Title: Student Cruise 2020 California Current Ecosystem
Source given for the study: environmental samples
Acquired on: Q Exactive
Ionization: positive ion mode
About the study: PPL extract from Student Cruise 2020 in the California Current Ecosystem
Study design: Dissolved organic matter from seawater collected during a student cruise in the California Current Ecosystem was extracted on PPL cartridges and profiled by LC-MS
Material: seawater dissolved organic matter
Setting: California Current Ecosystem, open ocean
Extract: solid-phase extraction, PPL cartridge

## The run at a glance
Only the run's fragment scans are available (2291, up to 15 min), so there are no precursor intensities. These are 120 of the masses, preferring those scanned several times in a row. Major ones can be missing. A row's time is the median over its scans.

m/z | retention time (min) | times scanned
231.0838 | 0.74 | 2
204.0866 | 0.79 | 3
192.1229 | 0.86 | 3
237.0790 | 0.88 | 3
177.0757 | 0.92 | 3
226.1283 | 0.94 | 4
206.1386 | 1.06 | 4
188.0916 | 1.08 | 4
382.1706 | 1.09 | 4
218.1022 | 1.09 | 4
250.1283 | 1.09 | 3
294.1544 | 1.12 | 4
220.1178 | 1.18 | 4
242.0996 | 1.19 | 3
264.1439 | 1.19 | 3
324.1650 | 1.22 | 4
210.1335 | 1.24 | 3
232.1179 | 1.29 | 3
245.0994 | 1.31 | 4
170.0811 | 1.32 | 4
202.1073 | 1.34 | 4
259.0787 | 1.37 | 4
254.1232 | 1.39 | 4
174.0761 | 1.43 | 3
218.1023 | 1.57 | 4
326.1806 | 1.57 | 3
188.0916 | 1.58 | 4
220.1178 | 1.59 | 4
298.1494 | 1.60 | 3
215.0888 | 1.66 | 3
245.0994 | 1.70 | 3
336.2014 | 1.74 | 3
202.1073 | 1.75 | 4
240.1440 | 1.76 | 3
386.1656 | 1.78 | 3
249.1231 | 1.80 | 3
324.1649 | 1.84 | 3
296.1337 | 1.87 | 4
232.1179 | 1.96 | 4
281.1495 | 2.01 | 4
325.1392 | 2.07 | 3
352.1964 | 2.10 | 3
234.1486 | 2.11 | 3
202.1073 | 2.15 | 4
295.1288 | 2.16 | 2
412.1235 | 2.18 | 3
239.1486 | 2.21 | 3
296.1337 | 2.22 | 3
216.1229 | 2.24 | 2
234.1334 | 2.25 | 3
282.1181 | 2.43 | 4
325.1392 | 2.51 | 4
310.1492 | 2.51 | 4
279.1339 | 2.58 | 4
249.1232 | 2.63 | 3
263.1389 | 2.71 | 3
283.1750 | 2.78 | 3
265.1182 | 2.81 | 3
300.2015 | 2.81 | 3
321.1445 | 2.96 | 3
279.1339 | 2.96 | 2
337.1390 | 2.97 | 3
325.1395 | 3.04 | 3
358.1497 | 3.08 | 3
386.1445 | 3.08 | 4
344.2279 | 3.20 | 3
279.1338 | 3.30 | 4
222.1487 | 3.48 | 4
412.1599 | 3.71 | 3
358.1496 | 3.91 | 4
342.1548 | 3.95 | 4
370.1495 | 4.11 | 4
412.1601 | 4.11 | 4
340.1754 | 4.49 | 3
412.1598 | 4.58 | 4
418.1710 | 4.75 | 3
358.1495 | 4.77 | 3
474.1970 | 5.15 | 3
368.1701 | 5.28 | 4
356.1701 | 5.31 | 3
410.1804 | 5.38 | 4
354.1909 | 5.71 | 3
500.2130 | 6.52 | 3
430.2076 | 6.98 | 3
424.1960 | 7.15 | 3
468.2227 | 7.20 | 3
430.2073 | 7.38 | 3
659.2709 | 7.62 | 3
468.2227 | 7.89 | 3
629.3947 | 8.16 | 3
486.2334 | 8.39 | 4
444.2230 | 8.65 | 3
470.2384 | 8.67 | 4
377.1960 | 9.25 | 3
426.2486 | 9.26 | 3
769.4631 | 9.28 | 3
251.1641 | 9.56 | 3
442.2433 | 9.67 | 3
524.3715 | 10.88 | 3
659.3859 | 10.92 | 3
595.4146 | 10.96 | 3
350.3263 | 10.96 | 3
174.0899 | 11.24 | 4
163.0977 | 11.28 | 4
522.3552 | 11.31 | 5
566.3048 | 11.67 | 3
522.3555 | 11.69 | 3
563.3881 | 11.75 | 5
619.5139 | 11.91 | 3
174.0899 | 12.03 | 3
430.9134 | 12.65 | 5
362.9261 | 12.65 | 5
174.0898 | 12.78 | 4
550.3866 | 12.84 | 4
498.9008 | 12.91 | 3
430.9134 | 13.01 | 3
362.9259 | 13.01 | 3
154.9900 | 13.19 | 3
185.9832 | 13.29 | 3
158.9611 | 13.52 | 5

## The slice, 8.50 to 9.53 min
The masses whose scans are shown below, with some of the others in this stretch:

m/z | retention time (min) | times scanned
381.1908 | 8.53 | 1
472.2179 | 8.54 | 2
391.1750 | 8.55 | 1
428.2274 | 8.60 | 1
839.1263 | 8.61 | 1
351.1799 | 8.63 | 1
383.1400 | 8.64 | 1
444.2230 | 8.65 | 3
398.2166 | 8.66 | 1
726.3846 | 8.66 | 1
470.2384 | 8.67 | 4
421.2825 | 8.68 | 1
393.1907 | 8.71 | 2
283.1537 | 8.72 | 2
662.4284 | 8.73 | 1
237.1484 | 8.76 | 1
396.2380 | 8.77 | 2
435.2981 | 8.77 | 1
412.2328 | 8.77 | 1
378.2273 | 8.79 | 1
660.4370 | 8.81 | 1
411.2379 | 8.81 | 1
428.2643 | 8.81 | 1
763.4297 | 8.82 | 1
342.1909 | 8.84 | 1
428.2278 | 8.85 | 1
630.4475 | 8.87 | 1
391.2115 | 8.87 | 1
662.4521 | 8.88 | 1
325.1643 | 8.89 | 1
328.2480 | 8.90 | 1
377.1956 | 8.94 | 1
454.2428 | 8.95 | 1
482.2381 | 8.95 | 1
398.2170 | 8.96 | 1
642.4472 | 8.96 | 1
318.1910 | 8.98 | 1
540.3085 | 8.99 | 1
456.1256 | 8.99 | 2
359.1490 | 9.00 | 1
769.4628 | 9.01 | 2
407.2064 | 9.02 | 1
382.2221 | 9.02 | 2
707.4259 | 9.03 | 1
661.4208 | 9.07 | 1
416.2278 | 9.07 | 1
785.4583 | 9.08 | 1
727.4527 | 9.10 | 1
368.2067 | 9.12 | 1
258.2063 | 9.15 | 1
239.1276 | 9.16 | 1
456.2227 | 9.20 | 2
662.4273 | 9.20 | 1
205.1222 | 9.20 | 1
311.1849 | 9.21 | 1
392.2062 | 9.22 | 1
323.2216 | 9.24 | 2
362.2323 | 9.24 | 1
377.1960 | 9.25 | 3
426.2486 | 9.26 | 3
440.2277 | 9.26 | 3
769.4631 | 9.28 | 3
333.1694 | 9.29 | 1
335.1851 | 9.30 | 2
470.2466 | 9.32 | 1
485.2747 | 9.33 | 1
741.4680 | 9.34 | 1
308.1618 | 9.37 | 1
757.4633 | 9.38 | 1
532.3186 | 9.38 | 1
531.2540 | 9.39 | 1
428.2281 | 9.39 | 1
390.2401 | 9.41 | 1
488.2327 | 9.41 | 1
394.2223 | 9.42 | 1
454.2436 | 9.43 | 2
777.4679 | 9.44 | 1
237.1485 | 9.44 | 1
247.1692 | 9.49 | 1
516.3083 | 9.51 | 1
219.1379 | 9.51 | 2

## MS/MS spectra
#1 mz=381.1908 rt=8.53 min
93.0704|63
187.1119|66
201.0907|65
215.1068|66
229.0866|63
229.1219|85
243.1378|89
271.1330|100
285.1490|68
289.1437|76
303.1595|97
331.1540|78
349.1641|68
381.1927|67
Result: C20H29O7+; most likely C20H28O7 as [M+H]+. No structure assigned. (p = 0.94).
Fragment ions:
  93.0704 C7H9+
  187.1119 C13H15O+
  201.0907 C13H13O2+
  215.1068 C14H15O2+
  243.1378 C16H19O2+
  271.1330 C17H19O3+
  285.1490 C18H21O3+
  289.1437 C17H21O4+ (C3H8O3 lost)
  303.1595 C18H23O4+ (C2H6O3 lost)
  331.1540 C19H23O5+
  381.1927 precursor

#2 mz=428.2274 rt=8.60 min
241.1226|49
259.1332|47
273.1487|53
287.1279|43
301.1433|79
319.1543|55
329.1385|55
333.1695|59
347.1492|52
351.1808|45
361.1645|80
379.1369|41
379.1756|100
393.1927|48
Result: C21H34NO8+; most likely C21H30O8 as [M+NH4]+. No structure assigned. (p = 0.98).
Fragment ions:
  319.1543 C18H23O5+
  329.1385 C19H21O5+
  347.1492 C19H23O6+
  351.1808 C19H27O6+ (C2H7NO2 lost)
  361.1645 C20H25O6+
  379.1756 C20H27O7+
  393.1927 C21H29O7+ (H2O + NH3 lost)

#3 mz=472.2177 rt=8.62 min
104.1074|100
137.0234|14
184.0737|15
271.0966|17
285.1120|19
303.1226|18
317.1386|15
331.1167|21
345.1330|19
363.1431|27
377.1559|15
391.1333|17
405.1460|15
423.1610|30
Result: Composition C22H34NO10+; not identified further. This ion alone may not settle the call. (p = 0.95).
Fragment ions:
  104.1074 C5H14NO+
  137.0234 C7H5O3+

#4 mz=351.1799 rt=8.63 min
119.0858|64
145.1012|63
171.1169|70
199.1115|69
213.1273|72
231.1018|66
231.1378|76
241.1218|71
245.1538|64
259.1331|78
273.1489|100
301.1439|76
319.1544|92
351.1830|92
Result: Composition C19H27O6+; not identified further. (p = 1.00).
Fragment ions:
  119.0858 C9H11+
  145.1012 C11H13+
  171.1169 C13H15+
  199.1115 C14H15O+
  213.1273 C15H17O+
  231.1018 C14H15O3+
  231.1378 C15H19O2+
  245.1538 C16H21O2+
  259.1331 C16H19O3+ (C3H8O3 lost)
  273.1489 C17H21O3+ (C2H6O3 lost)
  301.1439 C18H21O4+
  319.1544 C18H23O5+ (CH4O lost)
  351.1830 precursor

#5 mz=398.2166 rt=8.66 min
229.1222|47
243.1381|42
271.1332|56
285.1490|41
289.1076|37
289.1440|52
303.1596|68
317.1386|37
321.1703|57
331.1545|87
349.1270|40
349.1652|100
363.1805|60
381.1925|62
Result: C20H32NO7+; most likely C20H28O7 as [M+NH4]+. No structure assigned. (p = 0.97).
Fragment ions:
  271.1332 C17H19O3+
  285.1490 C18H21O3+
  289.1440 C17H21O4+
  303.1596 C18H23O4+
  317.1386 C18H21O5+
  321.1703 C18H25O5+ (C2H7NO2 lost)
  331.1545 C19H23O5+
  349.1652 C19H25O6+
  363.1805 C20H27O6+ (H2O + NH3 lost)
  381.1925 C20H29O7+ (NH3 lost)

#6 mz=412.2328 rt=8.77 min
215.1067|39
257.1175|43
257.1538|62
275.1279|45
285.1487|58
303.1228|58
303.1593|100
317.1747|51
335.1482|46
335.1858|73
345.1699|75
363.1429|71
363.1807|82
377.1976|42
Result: C21H34NO7+; most likely C21H30O7 as [M+NH4]+. No structure assigned. (p = 0.98).
Fragment ions:
  215.1067 C14H15O2+
  285.1487 C18H21O3+
  303.1593 C18H23O4+
  317.1747 C19H25O4+
  335.1858 C19H27O5+ (C2H7NO2 lost)
  345.1699 C20H25O5+
  363.1807 C20H27O6+
  377.1976 C21H29O6+ (H2O + NH3 lost)

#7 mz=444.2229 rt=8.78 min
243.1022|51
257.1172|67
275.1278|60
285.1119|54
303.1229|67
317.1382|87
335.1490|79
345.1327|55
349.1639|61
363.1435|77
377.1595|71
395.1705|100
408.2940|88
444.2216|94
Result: C21H34NO9+; most likely C21H30O9 as [M+NH4]+. No structure assigned. (p = 0.95).
Fragment ions:
  243.1022 C15H15O3+
  335.1490 C18H23O6+
  377.1595 C20H25O7+
  395.1705 C20H27O8+
  444.2216 precursor

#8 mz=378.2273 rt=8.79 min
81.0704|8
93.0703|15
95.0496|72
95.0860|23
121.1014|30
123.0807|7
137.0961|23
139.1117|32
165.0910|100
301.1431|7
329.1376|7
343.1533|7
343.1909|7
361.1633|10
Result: C21H32NO5+; most likely C21H28O5 as [M+NH4]+. No structure assigned. (p = 0.95).
Fragment ions:
  81.0704 C6H9+
  93.0703 C7H9+
  95.0496 C6H7O+
  95.0860 C7H11+
  121.1014 C9H13+
  123.0807 C8H11O+
  137.0961 C9H13O+
  139.1117 C9H15O+
  165.0910 C10H13O2+
  343.1909 C21H27O4+ (H2O + NH3 lost)

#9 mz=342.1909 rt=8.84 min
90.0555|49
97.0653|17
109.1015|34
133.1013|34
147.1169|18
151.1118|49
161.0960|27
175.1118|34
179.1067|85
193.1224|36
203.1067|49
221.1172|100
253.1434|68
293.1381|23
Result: Composition C17H28NO6+; not identified further. (p = 0.97).
Fragment ions:
  90.0555 C3H8NO2+
  97.0653 C6H9O+
  109.1015 C8H13+
  133.1013 C10H13+
  147.1169 C11H15+
  151.1118 C10H15O+
  161.0960 C11H13O+
  175.1118 C12H15O+
  179.1067 C11H15O2+
  193.1224 C12H17O2+
  221.1172 C13H17O3+
  253.1434 C14H21O4+ (C3H7NO2 lost)

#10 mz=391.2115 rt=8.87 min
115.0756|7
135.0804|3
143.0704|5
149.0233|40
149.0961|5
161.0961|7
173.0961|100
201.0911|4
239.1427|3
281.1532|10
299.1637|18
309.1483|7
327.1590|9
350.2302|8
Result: C22H31O6+; most likely C22H30O6 as [M+H]+. No structure assigned. (p = 0.97).
Fragment ions:
  115.0756 C6H11O2+
  143.0704 C7H11O3+
  149.0233 C8H5O3+
  149.0961 C10H13O+
  161.0961 C11H13O+
  173.0961 C12H13O+
  327.1590 C20H23O4+

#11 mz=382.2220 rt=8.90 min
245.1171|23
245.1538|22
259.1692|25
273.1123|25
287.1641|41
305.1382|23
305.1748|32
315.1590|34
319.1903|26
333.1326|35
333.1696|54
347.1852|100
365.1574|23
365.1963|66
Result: C20H32NO6+; most likely C20H28O6 as [M+NH4]+. No structure assigned. (p = 0.96).
Fragment ions:
  245.1538 C16H21O2+
  259.1692 C17H23O2+
  287.1641 C18H23O3+
  305.1748 C18H25O4+ (C2H7NO2 lost)
  315.1590 C19H23O4+
  319.1903 C19H27O4+ (CH5NO2 lost)
  333.1696 C19H25O5+
  347.1852 C20H27O5+ (H2O + NH3 lost)
  365.1963 C20H29O6+ (NH3 lost)

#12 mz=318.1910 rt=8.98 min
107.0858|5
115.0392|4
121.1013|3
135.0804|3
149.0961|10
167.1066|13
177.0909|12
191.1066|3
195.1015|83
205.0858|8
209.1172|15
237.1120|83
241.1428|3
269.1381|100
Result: C15H28NO6+; most likely C15H24O6 as [M+NH4]+. No structure assigned. (p = 0.99).
Fragment ions:
  107.0858 C8H11+
  149.0961 C10H13O+
  167.1066 C10H15O2+
  205.0858 C12H13O3+
  209.1172 C12H17O3+
  237.1120 C13H17O4+
  269.1381 C14H21O5+

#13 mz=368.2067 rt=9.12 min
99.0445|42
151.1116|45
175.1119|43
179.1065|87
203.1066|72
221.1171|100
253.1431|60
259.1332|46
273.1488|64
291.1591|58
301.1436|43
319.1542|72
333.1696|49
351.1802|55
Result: Composition C19H30NO6+; not identified further. (p = 0.99).
Fragment ions:
  99.0445 C5H7O2+
  151.1116 C10H15O+
  175.1119 C12H15O+
  179.1065 C11H15O2+
  203.1066 C13H15O2+
  221.1171 C13H17O3+
  259.1332 C16H19O3+
  273.1488 C17H21O3+
  291.1591 C17H23O4+ (C2H7NO2 lost)
  301.1436 C18H21O4+
  319.1542 C18H23O5+
  333.1696 C19H25O5+ (H2O + NH3 lost)
  351.1802 C19H27O6+ (NH3 lost)

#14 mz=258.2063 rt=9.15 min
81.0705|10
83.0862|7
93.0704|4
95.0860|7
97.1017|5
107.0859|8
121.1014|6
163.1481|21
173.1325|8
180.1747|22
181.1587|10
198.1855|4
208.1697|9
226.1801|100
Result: Composition C14H28NO3+; not identified further. (p = 1.00).
Fragment ions:
  81.0705 C6H9+
  83.0862 C6H11+
  93.0704 C7H9+
  95.0860 C7H11+
  97.1017 C7H13+
  107.0859 C8H11+
  121.1014 C9H13+
  163.1481 C12H19+
  173.1325 C13H17+
  180.1747 C12H22N+ (C2H6O3 lost)
  181.1587 C12H21O+ (C2H7NO2 lost)
  198.1855 C12H24NO+ (C2H4O2 lost)
  208.1697 C13H22NO+
  226.1801 C13H24NO2+ (CH4O lost)

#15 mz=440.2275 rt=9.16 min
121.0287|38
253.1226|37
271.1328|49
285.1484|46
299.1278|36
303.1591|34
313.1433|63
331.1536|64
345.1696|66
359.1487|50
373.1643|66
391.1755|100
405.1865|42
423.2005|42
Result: C22H34NO8+; most likely C22H30O8 as [M+NH4]+. No structure assigned. (p = 0.96).
Fragment ions:
  121.0287 C7H5O2+
  303.1591 C18H23O4+
  313.1433 C19H21O4+
  345.1696 C20H25O5+
  391.1755 C21H27O7+

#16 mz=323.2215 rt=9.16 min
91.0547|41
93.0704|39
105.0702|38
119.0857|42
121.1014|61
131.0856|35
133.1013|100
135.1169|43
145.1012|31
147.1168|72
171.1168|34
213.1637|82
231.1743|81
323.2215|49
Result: Composition C19H31O4+; not identified further. (p = 1.00).
Fragment ions:
  91.0547 C7H7+
  93.0704 C7H9+
  105.0702 C8H9+
  119.0857 C9H11+
  121.1014 C9H13+
  131.0856 C10H11+
  133.1013 C10H13+
  135.1169 C10H15+
  145.1012 C11H13+
  147.1168 C11H15+
  171.1168 C13H15+
  213.1637 C16H21+
  231.1743 C16H23O+ (C3H8O3 lost)
  323.2215 precursor

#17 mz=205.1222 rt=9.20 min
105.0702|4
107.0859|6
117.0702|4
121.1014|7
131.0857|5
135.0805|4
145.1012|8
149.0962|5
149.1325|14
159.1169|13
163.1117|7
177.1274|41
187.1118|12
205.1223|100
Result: Composition C13H17O2+; not identified further. (p = 1.00).
Fragment ions:
  105.0702 C8H9+
  107.0859 C8H11+ (C5H6O2 lost)
  117.0702 C9H9+ (C4H8O2 lost)
  121.1014 C9H13+ (C4H4O2 lost)
  131.0857 C10H11+ (C3H6O2 lost)
  135.0805 C9H11O+ (C4H6O lost)
  145.1012 C11H13+ (C2H4O2 lost)
  149.0962 C10H13O+ (C3H4O lost)
  149.1325 C11H17+ (C2O2 lost)
  159.1169 C12H15+ (CH2O2 lost)
  163.1117 C11H15O+ (C2H2O lost)
  177.1274 C12H17O+ (CO lost)
  187.1118 C13H15O+ (H2O lost)
  205.1223 precursor

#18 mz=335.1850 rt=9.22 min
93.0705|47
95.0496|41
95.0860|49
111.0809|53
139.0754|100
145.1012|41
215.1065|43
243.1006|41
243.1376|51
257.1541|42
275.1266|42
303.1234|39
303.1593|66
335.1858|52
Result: Composition C19H27O5+; not identified further. (p = 1.00).
Fragment ions:
  93.0705 C7H9+
  95.0496 C6H7O+
  95.0860 C7H11+
  111.0809 C7H11O+
  139.0754 C8H11O2+
  145.1012 C11H13+
  215.1065 C14H15O2+
  257.1541 C17H21O2+ (C2H6O3 lost)
  303.1593 C18H23O4+ (CH4O lost)
  335.1858 precursor

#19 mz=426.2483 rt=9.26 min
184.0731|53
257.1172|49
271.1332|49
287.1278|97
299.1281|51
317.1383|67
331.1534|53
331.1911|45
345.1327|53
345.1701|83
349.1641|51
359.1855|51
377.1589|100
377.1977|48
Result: Not annotated.

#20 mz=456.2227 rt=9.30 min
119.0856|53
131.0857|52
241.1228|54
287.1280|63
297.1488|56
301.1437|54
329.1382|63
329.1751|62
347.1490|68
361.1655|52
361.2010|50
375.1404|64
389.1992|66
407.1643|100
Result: C22H34NO9+; most likely C22H30O9 as [M+NH4]+. No structure assigned. (p = 0.94).
Fragment ions:
  119.0856 C9H11+
  131.0857 C10H11+
  241.1228 C16H17O2+
  297.1488 C19H21O3+
  329.1382 C19H21O5+
  329.1751 C20H25O4+
  347.1490 C19H23O6+
  361.1655 C20H25O6+
  361.2010 C21H29O5+ (CH5NO4 lost)

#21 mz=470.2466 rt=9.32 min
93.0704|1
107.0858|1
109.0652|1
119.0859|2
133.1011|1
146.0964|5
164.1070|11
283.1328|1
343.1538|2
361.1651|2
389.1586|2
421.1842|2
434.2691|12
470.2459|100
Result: Small ions: 164.1070 C10H14NO+, 146.0964 C10H12N+, 133.1011 C10H13+, 119.0859 C9H11+, 109.0652 C7H9O+, 107.0858 C8H11+, 93.0704 C7H9+.

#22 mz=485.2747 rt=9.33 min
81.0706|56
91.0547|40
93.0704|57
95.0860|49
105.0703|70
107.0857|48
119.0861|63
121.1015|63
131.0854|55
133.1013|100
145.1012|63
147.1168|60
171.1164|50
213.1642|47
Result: A weak lead: MGMG 16:4, C25H40O9, [M+H]+. (p = 0.57).
Fragment ions:
  81.0706 C6H9+
  91.0547 C7H7+
  93.0704 C7H9+
  95.0860 C7H11+
  105.0703 C8H9+
  107.0857 C8H11+
  119.0861 C9H11+
  121.1015 C9H13+
  131.0854 C10H11+
  133.1013 C10H13+
  145.1012 C11H13+
  147.1168 C11H15+
  171.1164 C13H15+
  213.1642 C16H21+

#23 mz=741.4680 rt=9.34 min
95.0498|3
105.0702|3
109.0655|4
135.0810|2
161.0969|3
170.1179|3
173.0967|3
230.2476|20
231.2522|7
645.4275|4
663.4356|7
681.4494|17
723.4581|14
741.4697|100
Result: Ion formula probably C42H65N2O9+. (p = 0.60).
Fragment ions:
  95.0498 C6H7O+
  105.0702 C8H9+
  109.0655 C7H9O+
  135.0810 C9H11O+
  161.0969 C11H13O+
  170.1179 C9H16NO2+
  173.0967 C12H13O+
  230.2476 C14H32NO+
  645.4275 C40H57N2O5+
  663.4356 C37H61NO9+•
  681.4494 C40H61N2O7+ (C2H4O2 lost)
  723.4581 C42H63N2O8+ (H2O lost)
  741.4697 precursor
Ranked candidates for C42H64N2O9 [M+H]+:
  10% pinnatoxin B, C=C1CCCC2=NCC(C)C(C)CC23CCC(C(N)C(=O)O)=CC3C2OC3(CC4CCCC5(CCC6(OC(CCC6(C)O)C1)O5)O4)CC(C)C(O)C2O3
  3% CC(=O)OC(CCCC(C)O)CC(OC(=O)C12CCCCC1CCC(=O)N2)C1(Cc2ccc(O)c3c2CC(C2(CO)CCCCC2)CO3)CCNCC1 (in silico)
  87% not listed

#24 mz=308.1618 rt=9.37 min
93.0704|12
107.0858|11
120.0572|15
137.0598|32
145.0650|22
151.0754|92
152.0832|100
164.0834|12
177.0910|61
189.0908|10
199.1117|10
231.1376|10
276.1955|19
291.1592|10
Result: Small ions: 107.0858 C8H11+, 93.0704 C7H9+.

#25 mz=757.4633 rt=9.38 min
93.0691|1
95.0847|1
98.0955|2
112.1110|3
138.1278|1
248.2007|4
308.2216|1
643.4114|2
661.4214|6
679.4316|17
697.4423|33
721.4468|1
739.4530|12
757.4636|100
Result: C42H65N2O10+; most likely C42H64N2O10 as [M+H]+. No structure assigned. (p = 0.72).
Fragment ions:
  248.2007 C16H26NO+
  643.4114 C40H55N2O5+
  661.4214 C40H57N2O6+
  697.4423 C40H61N2O8+ (C2H4O2 lost)
  739.4530 C42H63N2O9+ (H2O lost)
  757.4636 precursor
Ranked candidates for C42H64N2O10 [M+H]+:
  5% CNCCNCC1(O)C2OC(=O)C=C2C2C(CC3(O)C2(C)CCC2C3(O)CC3CC(C(C)C4CCCC4)CCC4C(O)CCC2(C=O)C34OC(C)=O)C1O (in silico)
  3% CNCCNCC1(O)C2OC(=O)C=C2C2C(CC3(OC(C)=O)C2(C)CCC2C3(O)CC3CC(C(C)C4CCCC4)CCC4C(O)CCC2(C=O)C34O)C1O (in silico)
  3% CNCCNCC1(O)C2OC(=O)C=C2C2C(CC3(O)C2(C)CCC2C3(O)CC3CC(C(C)C4CCCC4)CCC4C(OC(C)=O)CCC2(C=O)C34O)C1O (in silico)
  89% not listed

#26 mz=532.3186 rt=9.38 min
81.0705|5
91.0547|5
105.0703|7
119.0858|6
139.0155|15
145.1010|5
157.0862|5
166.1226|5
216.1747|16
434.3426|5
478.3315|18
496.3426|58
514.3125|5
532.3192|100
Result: Losses from the precursor: HCl to 496.3426. Small ions: 166.1226 C10H16NO+, 157.0862 C8H13O3+, 119.0858 C9H11+, 105.0703 C8H9+, 91.0547 C7H7+, 81.0705 C6H9+.

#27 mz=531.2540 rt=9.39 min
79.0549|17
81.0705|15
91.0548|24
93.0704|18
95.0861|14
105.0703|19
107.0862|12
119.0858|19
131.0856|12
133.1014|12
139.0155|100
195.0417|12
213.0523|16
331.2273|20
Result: Small ions: 133.1014 C10H13+, 131.0856 C10H11+, 119.0858 C9H11+, 107.0862 C8H11+, 105.0703 C8H9+, 95.0861 C7H11+, 93.0704 C7H9+, 91.0548 C7H7+, 81.0705 C6H9+, 79.0549 C6H7+. Possible markers: 91.0548 (benzyl or tropylium).

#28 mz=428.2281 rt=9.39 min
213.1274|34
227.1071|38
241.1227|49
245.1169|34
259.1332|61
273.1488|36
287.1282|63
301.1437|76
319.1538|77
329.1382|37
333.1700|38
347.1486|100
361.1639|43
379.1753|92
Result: C21H34NO8+; most likely C21H30O8 as [M+NH4]+. No structure assigned. (p = 0.97).
Fragment ions:
  213.1274 C15H17O+
  227.1071 C15H15O2+
  301.1437 C18H21O4+
  329.1382 C19H21O5+
  333.1700 C19H25O5+
  379.1753 C20H27O7+

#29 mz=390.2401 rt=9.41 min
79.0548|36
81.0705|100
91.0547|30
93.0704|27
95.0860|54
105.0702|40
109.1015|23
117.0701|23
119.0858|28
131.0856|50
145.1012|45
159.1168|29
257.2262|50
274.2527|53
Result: Small ions: 159.1168 C12H15+, 145.1012 C11H13+, 131.0856 C10H11+, 119.0858 C9H11+, 117.0701 C9H9+, 109.1015 C8H13+, 105.0702 C8H9+, 95.0860 C7H11+, 93.0704 C7H9+, 91.0547 C7H7+, 81.0705 C6H9+, 79.0548 C6H7+. Possible markers: 91.0547 (benzyl or tropylium).

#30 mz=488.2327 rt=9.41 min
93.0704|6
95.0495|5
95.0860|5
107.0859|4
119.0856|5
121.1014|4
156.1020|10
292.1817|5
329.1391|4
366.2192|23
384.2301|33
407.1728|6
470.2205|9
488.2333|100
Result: Small ions: 156.1020 C8H14NO2+, 121.1014 C9H13+, 119.0856 C9H11+, 107.0859 C8H11+, 95.0860 C7H11+, 95.0495 C6H7O+, 93.0704 C7H9+.

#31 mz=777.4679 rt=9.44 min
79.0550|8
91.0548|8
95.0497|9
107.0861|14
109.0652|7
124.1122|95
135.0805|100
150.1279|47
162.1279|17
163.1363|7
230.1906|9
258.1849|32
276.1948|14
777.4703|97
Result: Small ions: 162.1279 C11H16N+, 150.1279 C10H16N+, 135.0805 C9H11O+, 124.1122 C8H14N+, 109.0652 C7H9O+, 107.0861 C8H11+, 95.0497 C6H7O+, 91.0548 C7H7+, 79.0550 C6H7+.

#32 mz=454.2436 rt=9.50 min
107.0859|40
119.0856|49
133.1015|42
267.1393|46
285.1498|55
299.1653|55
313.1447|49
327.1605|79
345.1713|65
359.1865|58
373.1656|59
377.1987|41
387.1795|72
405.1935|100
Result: C23H36NO8+; most likely C23H32O8 as [M+NH4]+. No structure assigned. (p = 0.96).
Fragment ions:
  107.0859 C8H11+
  119.0856 C9H11+
  133.1015 C10H13+
  327.1605 C20H23O4+
  345.1713 C20H25O5+
  359.1865 C21H27O5+
  373.1656 C21H25O6+

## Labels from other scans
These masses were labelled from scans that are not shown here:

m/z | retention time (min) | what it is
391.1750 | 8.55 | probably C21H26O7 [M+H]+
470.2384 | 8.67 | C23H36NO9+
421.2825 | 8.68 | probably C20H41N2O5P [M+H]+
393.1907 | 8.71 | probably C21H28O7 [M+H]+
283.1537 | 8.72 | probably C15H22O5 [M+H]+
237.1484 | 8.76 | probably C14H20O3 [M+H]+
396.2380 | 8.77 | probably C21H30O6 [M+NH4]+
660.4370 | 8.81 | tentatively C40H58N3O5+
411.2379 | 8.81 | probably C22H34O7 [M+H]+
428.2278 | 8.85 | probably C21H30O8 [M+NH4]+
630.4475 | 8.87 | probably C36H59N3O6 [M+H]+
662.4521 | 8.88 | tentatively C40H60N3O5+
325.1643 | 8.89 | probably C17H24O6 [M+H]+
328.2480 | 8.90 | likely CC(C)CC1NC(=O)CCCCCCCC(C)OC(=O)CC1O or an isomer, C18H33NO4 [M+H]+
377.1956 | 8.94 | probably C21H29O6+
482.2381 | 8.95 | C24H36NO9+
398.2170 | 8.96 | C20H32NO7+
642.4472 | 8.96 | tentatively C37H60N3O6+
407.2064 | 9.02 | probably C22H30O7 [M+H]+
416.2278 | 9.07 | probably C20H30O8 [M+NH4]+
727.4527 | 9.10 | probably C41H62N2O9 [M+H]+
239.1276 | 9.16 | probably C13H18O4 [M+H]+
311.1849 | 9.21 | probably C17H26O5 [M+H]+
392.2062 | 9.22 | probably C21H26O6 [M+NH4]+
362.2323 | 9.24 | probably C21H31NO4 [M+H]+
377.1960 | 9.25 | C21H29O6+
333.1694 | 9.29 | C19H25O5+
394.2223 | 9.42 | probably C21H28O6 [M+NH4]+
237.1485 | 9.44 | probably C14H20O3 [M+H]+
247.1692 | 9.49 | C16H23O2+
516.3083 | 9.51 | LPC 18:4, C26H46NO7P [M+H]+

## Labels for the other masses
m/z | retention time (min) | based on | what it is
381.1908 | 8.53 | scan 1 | probably C20H28O7 [M+H]+
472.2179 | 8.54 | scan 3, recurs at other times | probably C22H34NO10+ (perhaps background, or a peak's tail)
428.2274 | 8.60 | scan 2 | probably C21H30O8 [M+NH4]+
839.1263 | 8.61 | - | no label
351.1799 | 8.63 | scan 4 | C19H27O6+
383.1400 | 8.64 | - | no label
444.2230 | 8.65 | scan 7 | probably C21H30O9 [M+NH4]+
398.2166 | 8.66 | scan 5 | probably C20H28O7 [M+NH4]+
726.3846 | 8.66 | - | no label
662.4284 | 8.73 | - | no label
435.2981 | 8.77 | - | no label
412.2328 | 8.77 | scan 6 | probably C21H30O7 [M+NH4]+
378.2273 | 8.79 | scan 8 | probably C21H28O5 [M+NH4]+
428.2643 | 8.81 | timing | probably [M+NH4]+ of the molecule that gives 411.2379 (C22H34O7)
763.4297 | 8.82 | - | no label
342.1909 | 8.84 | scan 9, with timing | probably [M+NH4]+ of the molecule that gives 325.1643 (C17H24O6)
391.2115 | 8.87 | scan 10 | probably C22H30O6 [M+H]+
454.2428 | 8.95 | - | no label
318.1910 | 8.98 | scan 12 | probably C15H24O6 [M+NH4]+
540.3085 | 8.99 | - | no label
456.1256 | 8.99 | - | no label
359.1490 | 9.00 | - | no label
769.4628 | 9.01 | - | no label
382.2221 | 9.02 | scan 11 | probably C20H28O6 [M+NH4]+
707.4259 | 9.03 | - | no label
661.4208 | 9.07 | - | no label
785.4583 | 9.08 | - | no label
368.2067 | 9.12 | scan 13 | C19H30NO6+
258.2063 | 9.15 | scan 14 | C14H28NO3+
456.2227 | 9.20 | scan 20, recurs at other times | probably C22H30O9 [M+NH4]+ (perhaps background, or a peak's tail)
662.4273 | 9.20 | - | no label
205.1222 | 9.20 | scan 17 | C13H17O2+
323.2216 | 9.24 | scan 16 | C19H31O4+
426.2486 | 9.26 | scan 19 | no label
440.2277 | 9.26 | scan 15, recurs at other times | probably C22H30O8 [M+NH4]+ (perhaps background, or a peak's tail)
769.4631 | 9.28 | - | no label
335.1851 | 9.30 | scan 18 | C19H27O5+
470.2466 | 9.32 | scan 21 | no label
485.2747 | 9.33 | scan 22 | tentatively MGMG 16:4, C25H40O9 [M+H]+
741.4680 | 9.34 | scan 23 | tentatively C42H65N2O9+
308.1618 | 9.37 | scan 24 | no label
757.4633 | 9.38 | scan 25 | probably C42H64N2O10 [M+H]+
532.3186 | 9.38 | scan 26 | no label
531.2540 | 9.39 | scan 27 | no label
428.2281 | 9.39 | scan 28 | probably C21H30O8 [M+NH4]+
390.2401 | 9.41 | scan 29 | no label
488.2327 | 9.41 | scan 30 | no label
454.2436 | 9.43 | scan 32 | probably C23H32O8 [M+NH4]+
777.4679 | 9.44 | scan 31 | no label
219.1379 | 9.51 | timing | probably [M+H-H2O]+ of the molecule that gives 237.1485 (C14H20O3)

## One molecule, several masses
- At 8.81 min, 2 masses probably come from one molecule, C22H34O7: 411.2379 [M+H]+ and 428.2643 [M+NH4]+.
- At 8.89 min, 2 masses probably come from one molecule, C17H24O6: 325.1643 [M+H]+ and 342.1909 [M+NH4]+.
- At 9.44 min, 2 masses probably come from one molecule, C14H20O3: 237.1485 [M+H]+ and 219.1379 [M+H-H2O]+.